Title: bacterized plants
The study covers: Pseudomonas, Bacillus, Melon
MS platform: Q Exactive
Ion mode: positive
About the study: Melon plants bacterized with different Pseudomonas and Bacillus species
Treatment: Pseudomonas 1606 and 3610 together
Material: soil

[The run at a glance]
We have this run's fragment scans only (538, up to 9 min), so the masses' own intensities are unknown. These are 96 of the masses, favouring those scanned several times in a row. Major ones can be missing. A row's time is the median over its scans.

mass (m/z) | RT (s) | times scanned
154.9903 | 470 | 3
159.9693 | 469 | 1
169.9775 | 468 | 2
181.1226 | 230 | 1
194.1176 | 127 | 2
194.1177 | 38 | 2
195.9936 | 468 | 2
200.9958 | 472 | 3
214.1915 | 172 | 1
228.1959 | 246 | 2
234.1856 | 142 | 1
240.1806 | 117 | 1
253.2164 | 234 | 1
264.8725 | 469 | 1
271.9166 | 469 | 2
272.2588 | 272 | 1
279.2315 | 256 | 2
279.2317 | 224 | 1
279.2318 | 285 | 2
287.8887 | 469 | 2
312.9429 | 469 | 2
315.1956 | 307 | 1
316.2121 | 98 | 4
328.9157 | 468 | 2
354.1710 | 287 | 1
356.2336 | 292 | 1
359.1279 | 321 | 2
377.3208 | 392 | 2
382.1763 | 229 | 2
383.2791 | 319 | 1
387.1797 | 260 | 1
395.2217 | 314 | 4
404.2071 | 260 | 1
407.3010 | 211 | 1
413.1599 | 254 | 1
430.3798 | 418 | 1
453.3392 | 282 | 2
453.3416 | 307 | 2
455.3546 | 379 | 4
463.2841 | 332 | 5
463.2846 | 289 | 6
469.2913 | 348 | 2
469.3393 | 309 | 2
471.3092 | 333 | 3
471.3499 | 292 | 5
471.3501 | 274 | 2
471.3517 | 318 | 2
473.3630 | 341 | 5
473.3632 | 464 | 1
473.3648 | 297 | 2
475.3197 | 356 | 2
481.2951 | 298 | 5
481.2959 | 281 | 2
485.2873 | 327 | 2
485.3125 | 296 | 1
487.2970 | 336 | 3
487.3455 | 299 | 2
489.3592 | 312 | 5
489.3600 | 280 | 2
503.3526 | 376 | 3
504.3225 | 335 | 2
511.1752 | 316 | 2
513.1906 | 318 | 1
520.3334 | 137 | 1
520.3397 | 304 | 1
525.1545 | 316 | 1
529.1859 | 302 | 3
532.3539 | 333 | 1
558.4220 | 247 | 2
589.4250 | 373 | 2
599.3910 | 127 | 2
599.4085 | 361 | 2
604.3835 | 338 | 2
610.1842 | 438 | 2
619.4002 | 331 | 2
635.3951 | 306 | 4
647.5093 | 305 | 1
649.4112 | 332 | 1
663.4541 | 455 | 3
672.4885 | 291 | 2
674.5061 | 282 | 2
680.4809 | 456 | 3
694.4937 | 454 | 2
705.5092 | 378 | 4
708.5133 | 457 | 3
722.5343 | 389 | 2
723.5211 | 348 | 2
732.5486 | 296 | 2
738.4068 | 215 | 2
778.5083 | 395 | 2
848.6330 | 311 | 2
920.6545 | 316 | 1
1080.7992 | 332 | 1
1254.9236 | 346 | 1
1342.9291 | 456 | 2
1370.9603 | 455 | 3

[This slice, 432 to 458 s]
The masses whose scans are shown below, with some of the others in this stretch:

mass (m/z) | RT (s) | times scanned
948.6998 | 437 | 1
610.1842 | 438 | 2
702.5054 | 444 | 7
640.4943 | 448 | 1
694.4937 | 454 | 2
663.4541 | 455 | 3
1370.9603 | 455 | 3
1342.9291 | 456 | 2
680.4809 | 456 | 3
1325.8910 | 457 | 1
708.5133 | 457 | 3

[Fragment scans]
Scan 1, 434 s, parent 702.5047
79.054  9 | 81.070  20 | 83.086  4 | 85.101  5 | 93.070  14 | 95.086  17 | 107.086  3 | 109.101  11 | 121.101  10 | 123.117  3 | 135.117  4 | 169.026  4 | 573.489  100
[M+NH4]+ of C38H69O8P; a weak lead is CCC=CCC=CCC=CCCCCCCCC(=O)OC(COC(=O)CCCCCCCCCCCCCCC)COP(=O)(O)OC or something close to it. Class: Glycerophospholipids.
Peak assignments: 573.489 C37H65O4+ | 169.026 C4H10O5P+ | 109.101 C8H13+ | 95.086 C7H11+ | 93.070 C7H9+ | 85.101 C6H13+ | 81.070 C6H9+ | 79.054 C6H7+

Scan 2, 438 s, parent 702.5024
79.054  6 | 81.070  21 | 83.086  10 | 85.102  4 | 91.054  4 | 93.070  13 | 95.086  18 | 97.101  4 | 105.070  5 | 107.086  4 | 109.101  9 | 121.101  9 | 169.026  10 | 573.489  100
[M+NH4]+ of C38H69O8P; a weak lead is CCC=CCC=CCC=CCCCCCCCC(=O)OC(COC(=O)CCCCCCCCCCCCCCC)COP(=O)(O)OC or something close to it. Class: Glycerophospholipids.
Peak assignments: 573.489 C37H65O4+ | 169.026 C4H10O5P+ | 109.101 C8H13+ | 107.086 C8H11+ | 105.070 C8H9+ | 95.086 C7H11+ | 93.070 C7H9+ | 91.054 C7H7+ | 83.086 C6H11+ | 81.070 C6H9+ | 79.054 C6H7+

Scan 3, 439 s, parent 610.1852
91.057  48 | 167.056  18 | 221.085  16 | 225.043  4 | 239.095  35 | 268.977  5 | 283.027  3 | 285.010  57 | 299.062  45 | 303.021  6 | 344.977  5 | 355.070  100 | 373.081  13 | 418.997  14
Reads as siloxane background ion.

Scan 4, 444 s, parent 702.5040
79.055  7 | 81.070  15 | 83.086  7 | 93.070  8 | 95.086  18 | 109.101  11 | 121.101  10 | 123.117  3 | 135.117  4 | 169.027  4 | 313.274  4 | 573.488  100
[M+NH4]+ of C38H69O8P; a weak lead is CCC=CCC=CCC=CCCCCCCCC(=O)OC(COC(=O)CCCCCCCCCCCCCCC)COP(=O)(O)OC or something close to it. Class: Glycerophospholipids.
Peak assignments: 573.488 C37H65O4+ | 109.101 C8H13+ | 95.086 C7H11+ | 93.070 C7H9+ | 83.086 C6H11+ | 81.070 C6H9+ | 79.055 C6H7+

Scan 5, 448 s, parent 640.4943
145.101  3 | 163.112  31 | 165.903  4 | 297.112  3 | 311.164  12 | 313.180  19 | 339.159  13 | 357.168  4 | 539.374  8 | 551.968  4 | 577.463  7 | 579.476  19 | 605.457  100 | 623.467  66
Ion formula probably C40H66NO5+.
Peak assignments: 623.467 C40H63O5+ loss of NH3 | 605.457 C40H61O4+ loss of H2O + NH3 | 579.476 C39H63O3+ loss of CH3NO2 | 577.463 C39H61O3+ loss of CH5NO2 | 539.374 C34H51O5+ loss of C6H15N | 357.168 C21H25O5+ | 339.159 C21H23O4+ | 313.180 C20H25O3+ | 311.164 C20H23O3+ | 163.112 C11H15O+

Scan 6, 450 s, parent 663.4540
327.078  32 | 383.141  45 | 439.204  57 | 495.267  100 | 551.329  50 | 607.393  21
[M+H]+ of C42H63O4P, probably Tris(2,4-di-tert-butylphenyl)phosphate, CC(C)(C)c1ccc(OP(=O)(Oc2ccc(C(C)(C)C)cc2C(C)(C)C)Oc2ccc(C(C)(C)C)cc2C(C)(C)C)c(C(C)(C)C)c1. Class: Organic phosphoric acids and derivatives.
Candidates for C42H63O4P [M+H]+, with the chance of each: 0.77 Tris(2,4-di-tert-butylphenyl)phosphate, CC(C)(C)c1ccc(OP(=O)(Oc2ccc(C(C)(C)C)cc2C(C)(C)C)Oc2ccc(C(C)(C)C)cc2C(C)(C)C)c(C(C)(C)C)c1 | 0.04 tris(3,5-ditert-butylphenyl) phosphate, CC(C)(C)c1cc(OP(=O)(Oc2cc(C(C)(C)C)cc(C(C)(C)C)c2)Oc2cc(C(C)(C)C)cc(C(C)(C)C)c2)cc(C(C)(C)C)c1 | 0.19 something else
Peak assignments: 607.393 C38H56O4P+ loss of C4H8 | 551.329 C34H48O4P+ loss of C8H16 | 495.267 C30H40O4P+ loss of C12H24 | 439.204 C26H32O4P+ | 383.141 C22H24O4P+ | 327.078 C18H16O4P+

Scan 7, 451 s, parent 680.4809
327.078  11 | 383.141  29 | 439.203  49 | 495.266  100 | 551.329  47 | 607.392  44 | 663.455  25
Elutes with scan 6, and together they fit one molecule, C42H63O4P, as [M+H]+ there and [M+NH4]+ here. [M+NH4]+ of C42H63O4P, probably Tris(2,4-di-tert-butylphenyl)phosphate, CC(C)(C)c1ccc(OP(=O)(Oc2ccc(C(C)(C)C)cc2C(C)(C)C)Oc2ccc(C(C)(C)C)cc2C(C)(C)C)c(C(C)(C)C)c1. Class: Organic phosphoric acids and derivatives.
Candidates for C42H63O4P [M+NH4]+, with the chance of each: 0.84 Tris(2,4-di-tert-butylphenyl)phosphate, CC(C)(C)c1ccc(OP(=O)(Oc2ccc(C(C)(C)C)cc2C(C)(C)C)Oc2ccc(C(C)(C)C)cc2C(C)(C)C)c(C(C)(C)C)c1 | 0.16 something else
Peak assignments: 663.455 C42H64O4P+ loss of NH3 | 607.392 C38H56O4P+ loss of C4H11N | 551.329 C34H48O4P+ loss of C8H19N | 495.266 C30H40O4P+ loss of C12H27N | 439.203 C26H32O4P+ | 383.141 C22H24O4P+ | 327.078 C18H16O4P+

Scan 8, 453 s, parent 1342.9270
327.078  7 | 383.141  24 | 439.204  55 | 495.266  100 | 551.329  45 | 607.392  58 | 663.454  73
Comes out with scan 6, and together they fit one molecule, C42H63O4P, as [M+H]+ there and [2M+NH4]+ here. Tentatively Tris(2,4-di-tert-butylphenyl)phosphate, CC(C)(C)c1ccc(OP(=O)(Oc2ccc(C(C)(C)C)cc2C(C)(C)C)Oc2ccc(C(C)(C)C)cc2C(C)(C)C)c(C(C)(C)C)c1 (C42H63O4P, [2M+NH4]+). This ion alone may not settle the call.

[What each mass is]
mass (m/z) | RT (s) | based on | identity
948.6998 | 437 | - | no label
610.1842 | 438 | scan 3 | probably a siloxane background ion
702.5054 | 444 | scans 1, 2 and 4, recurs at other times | tentatively CCC=CCC=CCC=CCCCCCCCC(=O)OC(COC(=O)CCCCCCCCCCCCCCC)COP(=O)(O)OC or an isomer, C38H69O8P [M+NH4]+ (perhaps background, or a peak's tail)
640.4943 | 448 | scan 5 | tentatively C40H66NO5+
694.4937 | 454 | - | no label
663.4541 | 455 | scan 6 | likely Tris(2,4-di-tert-butylphenyl)phosphate, C42H63O4P [M+H]+, usually a lab contaminant
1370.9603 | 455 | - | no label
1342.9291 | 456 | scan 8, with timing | probably [2M+NH4]+ of the molecule that gives 663.4541 (likely Tris(2,4-di-tert-butylphenyl)phosphate), usually a lab contaminant
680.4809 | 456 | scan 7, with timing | probably [M+NH4]+ of the molecule that gives 663.4541 (likely Tris(2,4-di-tert-butylphenyl)phosphate), usually a lab contaminant
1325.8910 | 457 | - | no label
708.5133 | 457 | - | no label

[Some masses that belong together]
- At 455 s, 3 masses probably come from one molecule, likely Tris(2,4-di-tert-butylphenyl)phosphate (C42H63O4P), usually a lab contaminant: 663.4541 [M+H]+, 680.4809 [M+NH4]+ and 1342.9291 [2M+NH4]+.